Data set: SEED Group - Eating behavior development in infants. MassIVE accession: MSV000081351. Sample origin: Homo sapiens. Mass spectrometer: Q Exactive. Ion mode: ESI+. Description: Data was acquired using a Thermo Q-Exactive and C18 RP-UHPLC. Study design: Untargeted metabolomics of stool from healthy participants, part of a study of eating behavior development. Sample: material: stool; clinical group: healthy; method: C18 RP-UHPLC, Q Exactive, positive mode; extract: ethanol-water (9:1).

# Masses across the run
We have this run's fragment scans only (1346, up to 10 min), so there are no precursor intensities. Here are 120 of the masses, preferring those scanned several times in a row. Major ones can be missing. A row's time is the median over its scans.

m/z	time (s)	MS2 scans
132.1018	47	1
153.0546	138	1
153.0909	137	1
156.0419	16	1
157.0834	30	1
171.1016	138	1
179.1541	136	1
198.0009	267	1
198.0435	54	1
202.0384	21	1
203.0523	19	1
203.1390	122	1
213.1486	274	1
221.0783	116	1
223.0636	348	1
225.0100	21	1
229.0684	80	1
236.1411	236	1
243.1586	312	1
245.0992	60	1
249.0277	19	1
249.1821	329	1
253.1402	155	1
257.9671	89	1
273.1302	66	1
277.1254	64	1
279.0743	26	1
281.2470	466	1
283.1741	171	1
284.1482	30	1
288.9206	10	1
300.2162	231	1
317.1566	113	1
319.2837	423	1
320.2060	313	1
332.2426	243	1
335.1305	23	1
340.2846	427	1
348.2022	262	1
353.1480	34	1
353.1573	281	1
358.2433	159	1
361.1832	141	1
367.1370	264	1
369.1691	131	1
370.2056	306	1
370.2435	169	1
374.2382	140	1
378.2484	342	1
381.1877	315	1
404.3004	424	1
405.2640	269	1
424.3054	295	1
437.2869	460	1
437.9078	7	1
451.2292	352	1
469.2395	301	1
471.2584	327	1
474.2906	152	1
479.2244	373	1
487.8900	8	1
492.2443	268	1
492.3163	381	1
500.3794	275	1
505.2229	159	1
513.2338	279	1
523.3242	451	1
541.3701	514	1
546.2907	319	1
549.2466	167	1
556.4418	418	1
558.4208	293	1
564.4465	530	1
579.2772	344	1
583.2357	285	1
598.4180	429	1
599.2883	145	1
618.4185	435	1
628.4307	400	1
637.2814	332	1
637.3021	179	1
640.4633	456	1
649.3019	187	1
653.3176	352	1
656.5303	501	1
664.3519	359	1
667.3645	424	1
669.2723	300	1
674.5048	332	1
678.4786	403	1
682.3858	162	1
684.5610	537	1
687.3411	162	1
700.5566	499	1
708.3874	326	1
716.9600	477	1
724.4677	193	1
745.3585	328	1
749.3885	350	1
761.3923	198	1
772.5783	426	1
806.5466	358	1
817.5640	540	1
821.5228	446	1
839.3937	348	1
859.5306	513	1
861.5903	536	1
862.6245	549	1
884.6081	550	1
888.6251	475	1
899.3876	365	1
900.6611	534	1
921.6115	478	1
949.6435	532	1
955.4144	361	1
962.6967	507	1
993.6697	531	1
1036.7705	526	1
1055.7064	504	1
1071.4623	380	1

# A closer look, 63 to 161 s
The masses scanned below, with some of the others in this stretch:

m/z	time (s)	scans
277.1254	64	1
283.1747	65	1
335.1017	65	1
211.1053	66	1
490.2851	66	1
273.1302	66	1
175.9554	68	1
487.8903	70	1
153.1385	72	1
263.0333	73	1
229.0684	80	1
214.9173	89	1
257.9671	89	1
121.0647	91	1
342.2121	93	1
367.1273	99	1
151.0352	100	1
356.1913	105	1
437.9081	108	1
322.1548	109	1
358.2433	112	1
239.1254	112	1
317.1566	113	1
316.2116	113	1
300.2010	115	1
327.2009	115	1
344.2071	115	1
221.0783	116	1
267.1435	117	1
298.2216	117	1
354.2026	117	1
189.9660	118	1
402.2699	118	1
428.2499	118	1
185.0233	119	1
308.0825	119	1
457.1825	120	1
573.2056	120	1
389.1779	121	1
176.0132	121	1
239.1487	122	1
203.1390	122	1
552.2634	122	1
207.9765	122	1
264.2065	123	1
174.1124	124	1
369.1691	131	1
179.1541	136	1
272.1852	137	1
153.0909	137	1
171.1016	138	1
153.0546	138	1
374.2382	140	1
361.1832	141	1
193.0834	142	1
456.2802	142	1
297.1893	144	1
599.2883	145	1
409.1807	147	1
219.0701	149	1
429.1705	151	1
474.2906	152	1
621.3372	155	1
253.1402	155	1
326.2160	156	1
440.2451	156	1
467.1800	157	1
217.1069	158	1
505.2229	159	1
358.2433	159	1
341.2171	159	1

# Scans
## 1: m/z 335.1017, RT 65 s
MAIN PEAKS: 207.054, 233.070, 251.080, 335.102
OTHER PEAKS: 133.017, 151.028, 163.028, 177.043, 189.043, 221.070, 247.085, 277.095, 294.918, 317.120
Likely metal adduct ion.

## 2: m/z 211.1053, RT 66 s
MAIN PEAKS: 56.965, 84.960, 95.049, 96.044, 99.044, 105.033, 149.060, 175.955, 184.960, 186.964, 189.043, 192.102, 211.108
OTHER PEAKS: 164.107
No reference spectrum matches. No formula scored well. Fragments with one fitting formula: 99.044 C5H7O2+.

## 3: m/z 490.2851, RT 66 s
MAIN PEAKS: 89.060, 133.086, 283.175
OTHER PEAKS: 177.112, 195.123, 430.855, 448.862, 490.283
Tentative composition C20H44NO12+. The call may need more than this one scan.
Fragment ions: 490.283 C20H44NO12+ precursor; 283.175 C12H27O7+; 177.112 C8H17O4+; 89.060 C4H9O2+

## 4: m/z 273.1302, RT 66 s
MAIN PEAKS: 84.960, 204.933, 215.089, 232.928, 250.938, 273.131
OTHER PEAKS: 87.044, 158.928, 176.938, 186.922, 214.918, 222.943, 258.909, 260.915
Likely inorganic or metal-containing ion.

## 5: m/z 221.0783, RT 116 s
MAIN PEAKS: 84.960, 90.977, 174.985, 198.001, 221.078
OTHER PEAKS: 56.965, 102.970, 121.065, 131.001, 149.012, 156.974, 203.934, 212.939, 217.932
Tentative composition C10H14NaO4+. Another ion of the same compound would help confirm this. Much of the strong signal is not assigned to this ion.

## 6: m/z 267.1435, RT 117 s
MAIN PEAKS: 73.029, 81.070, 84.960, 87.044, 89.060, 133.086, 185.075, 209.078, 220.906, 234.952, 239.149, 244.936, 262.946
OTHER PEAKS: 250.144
C11H23O7+; most likely C11H22O7 as [M+H]+. No structure assigned.

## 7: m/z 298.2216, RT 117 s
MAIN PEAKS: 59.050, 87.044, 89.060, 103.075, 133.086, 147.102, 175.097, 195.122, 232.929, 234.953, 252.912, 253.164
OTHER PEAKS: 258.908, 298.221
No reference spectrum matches. No formula scored well. Mass differences fit C2H7N to 253.164. Fragments with one fitting formula: 89.060 C4H9O2+, 87.044 C4H7O2+, 59.050 C3H7O+. Commonly read as 89.060 (polyethylene glycol unit), though other structures fit.

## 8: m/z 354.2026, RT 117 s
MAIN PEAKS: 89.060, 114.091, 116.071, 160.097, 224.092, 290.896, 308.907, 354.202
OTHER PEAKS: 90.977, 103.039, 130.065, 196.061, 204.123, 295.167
Tentative composition C17H28N3O5+. A better scan would help confirm this.
Fragment ions: 354.202 C17H28N3O5+ precursor; 224.092 C11H14NO4+; 204.123 C9H18NO4+; 196.061 C9H10NO4+; 160.097 C7H14NO3+; 130.065 C9H8N+; 116.071 C5H10NO2+; 114.091 C6H12NO+; 103.039 C4H7O3+

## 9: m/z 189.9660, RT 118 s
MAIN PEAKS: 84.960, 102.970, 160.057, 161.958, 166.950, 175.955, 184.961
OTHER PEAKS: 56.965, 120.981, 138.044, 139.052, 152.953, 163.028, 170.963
Likely inorganic or metal-containing ion.

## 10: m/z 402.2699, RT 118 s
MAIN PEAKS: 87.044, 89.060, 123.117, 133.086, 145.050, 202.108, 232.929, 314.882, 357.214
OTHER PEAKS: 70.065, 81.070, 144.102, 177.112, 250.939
Tentative composition C17H40NO9+.
Fragment ions: 202.108 C9H16NO4+; 177.112 C8H17O4+; 145.050 C6H9O4+; 123.117 C9H15+; 89.060 C4H9O2+; 87.044 C4H7O2+; 81.070 C6H9+

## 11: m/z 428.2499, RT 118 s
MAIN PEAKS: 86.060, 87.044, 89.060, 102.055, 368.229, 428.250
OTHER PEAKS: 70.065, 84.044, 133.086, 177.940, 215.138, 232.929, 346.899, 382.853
C19H34N5O6+; most likely C19H33N5O6 as [M+H]+. No structure assigned. A better scan would help confirm this.
Candidates for C19H33N5O6 [M+H]+, with the chance of each: CC(C)C(NC(=O)C1CCCN1C(=O)C(NC(=O)C(N)CC(N)=O)C(C)C)C(=O)O (in silico) 0.07; CC(N)C(=O)NC(C)C(=O)NC(C)C(=O)N1CCCC1C(=O)NC(C(=O)O)C(C)C 0.04; not listed 0.89
Fragment ions: 428.250 C19H34N5O6+ precursor; 368.229 C17H30N5O4+ (C2H4O2 lost); 215.138 C10H19N2O3+; 102.055 C4H8NO2+; 89.060 C4H9O2+; 87.044 C4H7O2+; 86.060 C4H8NO+; 84.044 C4H6NO+; 70.065 C4H8N+

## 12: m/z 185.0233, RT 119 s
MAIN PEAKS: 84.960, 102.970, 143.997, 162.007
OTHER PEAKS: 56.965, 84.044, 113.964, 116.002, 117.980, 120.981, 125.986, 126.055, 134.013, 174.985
Probably not a sample metabolite as such: calcium adduct ion, CaC5H9N2O3+.

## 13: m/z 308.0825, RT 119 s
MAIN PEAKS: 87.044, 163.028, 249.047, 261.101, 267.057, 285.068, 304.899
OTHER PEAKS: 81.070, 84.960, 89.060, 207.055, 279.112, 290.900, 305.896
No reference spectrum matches. No formula scored well. Fragments with one fitting formula: 89.060 C4H9O2+, 87.044 C4H7O2+, 81.070 C6H9+.

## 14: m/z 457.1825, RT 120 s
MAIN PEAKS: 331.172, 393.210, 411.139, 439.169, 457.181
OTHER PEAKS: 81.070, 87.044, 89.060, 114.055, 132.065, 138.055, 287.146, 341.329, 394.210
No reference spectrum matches. No formula scored well. Fragments with one fitting formula: 138.055 C7H8NO2+, 132.065 C5H10NO3+, 114.055 C5H8NO2+, 89.060 C4H9O2+, 87.044 C4H7O2+, 81.070 C6H9+.

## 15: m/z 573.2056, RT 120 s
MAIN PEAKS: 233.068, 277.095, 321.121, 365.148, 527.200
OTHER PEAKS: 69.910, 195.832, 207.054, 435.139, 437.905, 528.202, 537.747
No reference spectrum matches. Candidate ion formulas, none certain: C21H38N2O14P+, score 0.20. Mass differences fit CH2O2 to 527.200.

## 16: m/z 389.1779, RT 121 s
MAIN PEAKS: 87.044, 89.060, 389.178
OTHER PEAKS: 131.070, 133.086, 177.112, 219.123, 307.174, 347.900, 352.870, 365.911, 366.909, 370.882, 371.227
Tentative composition C16H30NaO9+. Another ion of the same compound would help confirm this.
Fragment ions: 389.178 C16H30NaO9+ precursor; 307.174 C14H27O7+ (C2H3NaO2 lost); 219.123 C10H19O5+; 177.112 C8H17O4+; 131.070 C6H11O3+; 89.060 C4H9O2+; 87.044 C4H7O2+

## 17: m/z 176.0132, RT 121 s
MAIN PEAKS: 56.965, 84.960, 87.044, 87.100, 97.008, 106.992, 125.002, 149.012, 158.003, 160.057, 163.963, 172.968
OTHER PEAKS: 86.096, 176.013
Probably not a sample metabolite as such: calcium adduct ion, CaC6H6N3O+.

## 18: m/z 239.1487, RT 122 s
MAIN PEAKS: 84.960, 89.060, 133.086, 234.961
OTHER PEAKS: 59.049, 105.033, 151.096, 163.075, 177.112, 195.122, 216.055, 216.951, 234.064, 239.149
[M+H]+ of C10H22O6, probably pentaethylene glycol, OCCOCCOCCOCCOCCO. Likely class: Organooxygen compounds.
Candidates for C10H22O6 [M+H]+, with the chance of each: pentaethylene glycol, OCCOCCOCCOCCOCCO 0.86; not listed 0.14
Fragment ions: 239.149 C10H23O6+ precursor; 195.122 C8H19O5+ (C2H4O lost); 151.096 C6H15O4+ from *OCCOCCOCCO; 105.033 C7H5O+; 89.060 C4H9O2+ from *CCOCCO; 59.049 C3H7O+

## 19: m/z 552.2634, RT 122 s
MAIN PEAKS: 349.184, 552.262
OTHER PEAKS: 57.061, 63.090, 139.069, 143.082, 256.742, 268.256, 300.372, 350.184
Tentative composition C23H39N5NaO9+. Another ion of the same compound would help confirm this.
Fragment ions: 552.262 C23H39N5NaO9+ precursor; 143.082 C6H11N2O2+

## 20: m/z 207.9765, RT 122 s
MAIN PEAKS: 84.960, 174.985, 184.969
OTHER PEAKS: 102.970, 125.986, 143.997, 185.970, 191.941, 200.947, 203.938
Likely inorganic or metal-containing ion.

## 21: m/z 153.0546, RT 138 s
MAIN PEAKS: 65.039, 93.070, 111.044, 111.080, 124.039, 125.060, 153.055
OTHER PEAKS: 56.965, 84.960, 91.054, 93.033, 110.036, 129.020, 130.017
C8H9O3+; most likely C8H8O3 as [M+H]+. No structure assigned.
Candidates for C8H8O3 [M+H]+, with the chance of each: Vanillin, COc1cc(C=O)ccc1O 0.15; Ortho-Vanillin, COc1cccc(C=O)c1O 0.09; not listed 0.76
Fragment ions: 153.055 C8H9O3+ precursor; 125.060 C7H9O2+ (CO lost); 111.044 C6H7O2+ (C2H2O lost); 93.033 C6H5O+ (C2H4O2 lost); 91.054 C7H7+ (CH2O3 lost); 65.039 C5H5+ (C3H4O3 lost)

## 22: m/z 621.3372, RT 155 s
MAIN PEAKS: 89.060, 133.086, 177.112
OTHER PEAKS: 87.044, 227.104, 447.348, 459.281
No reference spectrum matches. Candidate ion formulas, none certain: C32H49N2O10+, score 0.27. Fragments with one fitting formula: 89.060 C4H9O2+, 87.044 C4H7O2+. Commonly read as 89.060 (polyethylene glycol unit), though other structures fit.

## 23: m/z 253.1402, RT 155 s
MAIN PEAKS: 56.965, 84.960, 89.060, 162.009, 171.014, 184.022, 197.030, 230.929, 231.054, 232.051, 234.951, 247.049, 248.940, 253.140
Tentative composition C12H22NaO4+. The call may need more than this one scan. Much of the strong signal is not assigned to this ion.

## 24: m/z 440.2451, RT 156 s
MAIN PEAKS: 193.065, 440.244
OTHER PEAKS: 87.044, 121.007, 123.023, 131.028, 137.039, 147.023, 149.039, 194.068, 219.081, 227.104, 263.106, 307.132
Tentative composition C17H39NNaO10+. Another ion of the same compound would help confirm this.

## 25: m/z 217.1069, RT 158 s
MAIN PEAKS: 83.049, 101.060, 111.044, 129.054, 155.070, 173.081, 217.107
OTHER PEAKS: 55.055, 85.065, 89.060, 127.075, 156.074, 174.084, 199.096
[M+H]+ of C10H16O5; best candidate, uncertain: Lactone G (AA-DEG), O=C1CCCCC(=O)OCCOCCO1.
Candidates for C10H16O5 [M+H]+, with the chance of each: Lactone G (AA-DEG), O=C1CCCCC(=O)OCCOCCO1 0.63; not listed 0.37
Fragment ions: 217.107 C10H17O5+ precursor; 199.096 C10H15O4+ (H2O lost); 173.081 C8H13O4+ (C2H4O lost); 155.070 C8H11O3+ (C2H6O2 lost); 129.054 C6H9O3+ (C4H8O2 lost); 127.075 C7H11O2+ (C3H6O3 lost); 111.044 C6H7O2+; 101.060 C5H9O2+; 89.060 C4H9O2+; 83.049 C5H7O+; 55.055 C4H7+

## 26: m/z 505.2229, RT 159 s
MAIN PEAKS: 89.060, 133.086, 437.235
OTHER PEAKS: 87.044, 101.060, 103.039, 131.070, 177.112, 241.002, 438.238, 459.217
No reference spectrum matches. Candidate ion formulas, none certain: C25H38NaO7S+, score 0.29. Mass differences fit CH2O2 to 459.217. Fragments with one fitting formula: 103.039 C4H7O3+, 89.060 C4H9O2+, 87.044 C4H7O2+. Commonly read as 89.060 (polyethylene glycol unit), though other structures fit.

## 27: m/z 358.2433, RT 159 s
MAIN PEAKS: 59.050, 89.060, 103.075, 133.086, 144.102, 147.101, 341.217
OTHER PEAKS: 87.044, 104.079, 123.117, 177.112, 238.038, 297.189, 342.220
[M+NH4]+ of C15H32O8, probably COCCOCCOCCOCCOCCOCCOCCO. Likely class: Organooxygen compounds.
Candidates for C15H32O8 [M+NH4]+, with the chance of each: COCCOCCOCCOCCOCCOCCOCCO 0.78; not listed 0.22
Fragment ions: 341.217 C15H33O8+ (NH3 lost); 177.112 C8H17O4+; 147.101 C7H15O3+ from *CCOCCOCCOC; 123.117 C9H15+; 103.075 C5H11O2+ from *CCOCCOC; 89.060 C4H9O2+; 87.044 C4H7O2+; 59.050 C3H7O+

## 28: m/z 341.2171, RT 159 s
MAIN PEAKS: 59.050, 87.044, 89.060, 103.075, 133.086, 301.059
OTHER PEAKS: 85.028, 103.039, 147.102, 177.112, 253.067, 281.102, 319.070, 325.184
Comes out with scan 27, and together they fit one molecule, C15H32O8, as [M+NH4]+ there and [M+H]+ here. [M+H]+ of C15H32O8; best candidate, uncertain: COCCOCCOCCOCCOCCOCCOCCO.
Candidates for C15H32O8 [M+H]+, with the chance of each: COCCOCCOCCOCCOCCOCCOCCO 0.57; not listed 0.43
Fragment ions: 147.102 C7H15O3+; 103.075 C5H11O2+; 103.039 C4H7O3+; 89.060 C4H9O2+; 87.044 C4H7O2+; 85.028 C4H5O2+; 59.050 C3H7O+

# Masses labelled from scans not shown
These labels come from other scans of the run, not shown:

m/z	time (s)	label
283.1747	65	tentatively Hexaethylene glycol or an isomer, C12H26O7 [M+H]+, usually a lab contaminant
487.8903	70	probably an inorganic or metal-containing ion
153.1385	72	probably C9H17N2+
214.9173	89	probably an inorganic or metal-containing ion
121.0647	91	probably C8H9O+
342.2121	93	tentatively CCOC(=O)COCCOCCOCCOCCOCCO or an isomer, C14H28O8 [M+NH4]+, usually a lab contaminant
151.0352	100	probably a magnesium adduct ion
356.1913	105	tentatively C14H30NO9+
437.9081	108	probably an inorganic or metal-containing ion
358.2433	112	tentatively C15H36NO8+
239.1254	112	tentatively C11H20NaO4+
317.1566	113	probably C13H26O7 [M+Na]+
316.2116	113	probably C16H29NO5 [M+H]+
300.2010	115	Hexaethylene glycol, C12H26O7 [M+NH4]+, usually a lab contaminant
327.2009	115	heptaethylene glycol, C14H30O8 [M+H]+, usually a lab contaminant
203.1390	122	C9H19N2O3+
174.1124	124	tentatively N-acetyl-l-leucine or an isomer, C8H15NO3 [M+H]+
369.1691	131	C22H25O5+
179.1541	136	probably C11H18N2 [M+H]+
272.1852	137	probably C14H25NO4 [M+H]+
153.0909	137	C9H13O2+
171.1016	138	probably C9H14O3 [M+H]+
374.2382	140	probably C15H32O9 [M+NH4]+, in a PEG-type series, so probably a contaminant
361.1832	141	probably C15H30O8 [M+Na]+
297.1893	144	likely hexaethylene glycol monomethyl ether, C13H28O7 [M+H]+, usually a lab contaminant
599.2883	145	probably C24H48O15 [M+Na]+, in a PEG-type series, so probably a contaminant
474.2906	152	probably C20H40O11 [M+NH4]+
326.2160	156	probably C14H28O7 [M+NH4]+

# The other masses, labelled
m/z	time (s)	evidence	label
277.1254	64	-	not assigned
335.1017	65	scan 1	probably a metal adduct ion
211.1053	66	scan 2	not assigned
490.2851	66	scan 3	tentatively C20H44NO12+
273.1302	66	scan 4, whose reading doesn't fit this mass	not assigned
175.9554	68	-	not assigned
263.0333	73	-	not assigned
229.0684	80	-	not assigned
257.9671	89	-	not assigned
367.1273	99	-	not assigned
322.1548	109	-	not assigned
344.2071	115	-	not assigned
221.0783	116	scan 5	tentatively C10H14NaO4+ (the spectrum may be mixed)
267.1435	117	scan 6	probably C11H22O7 [M+H]+
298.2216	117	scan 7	not assigned
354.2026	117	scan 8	tentatively C17H28N3O5+
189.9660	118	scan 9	probably an inorganic or metal-containing ion
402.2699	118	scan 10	tentatively C17H40NO9+
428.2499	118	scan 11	probably C19H33N5O6 [M+H]+
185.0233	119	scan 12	probably a calcium adduct ion
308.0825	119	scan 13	not assigned
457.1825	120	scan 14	not assigned
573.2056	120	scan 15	not assigned
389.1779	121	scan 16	tentatively C16H30NaO9+
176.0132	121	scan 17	probably a calcium adduct ion
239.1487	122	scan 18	likely pentaethylene glycol, C10H22O6 [M+H]+, usually a lab contaminant
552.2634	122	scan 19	tentatively C23H39N5NaO9+
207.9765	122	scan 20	probably an inorganic or metal-containing ion
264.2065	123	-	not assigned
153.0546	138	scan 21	probably C8H8O3 [M+H]+
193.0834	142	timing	probably [M+Na]+ of the molecule that gives 171.1016 (C9H14O3)
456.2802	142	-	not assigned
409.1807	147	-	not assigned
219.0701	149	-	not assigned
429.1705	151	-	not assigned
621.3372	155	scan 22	not assigned
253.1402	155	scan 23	tentatively C12H22NaO4+ (the spectrum may be mixed)
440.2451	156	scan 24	tentatively C17H39NNaO10+
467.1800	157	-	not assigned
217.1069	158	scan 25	tentatively Lactone G (AA-DEG), C10H16O5 [M+H]+, usually a lab contaminant
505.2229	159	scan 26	not assigned
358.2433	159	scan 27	likely COCCOCCOCCOCCOCCOCCOCCO, C15H32O8 [M+NH4]+, usually a lab contaminant
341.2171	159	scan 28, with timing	probably [M+H]+ of the molecule that gives 358.2433 (likely COCCOCCOCCOCCOCCOCCOCCO), usually a lab contaminant

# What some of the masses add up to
- At 138 s, 2 masses probably come from one molecule, C9H14O3: 171.1016 [M+H]+ and 193.0834 [M+Na]+.
- At 159 s, 2 masses probably come from one molecule, likely COCCOCCOCCOCCOCCOCCOCCO (C15H32O8), usually a lab contaminant: 358.2433 [M+NH4]+ and 341.2171 [M+H]+.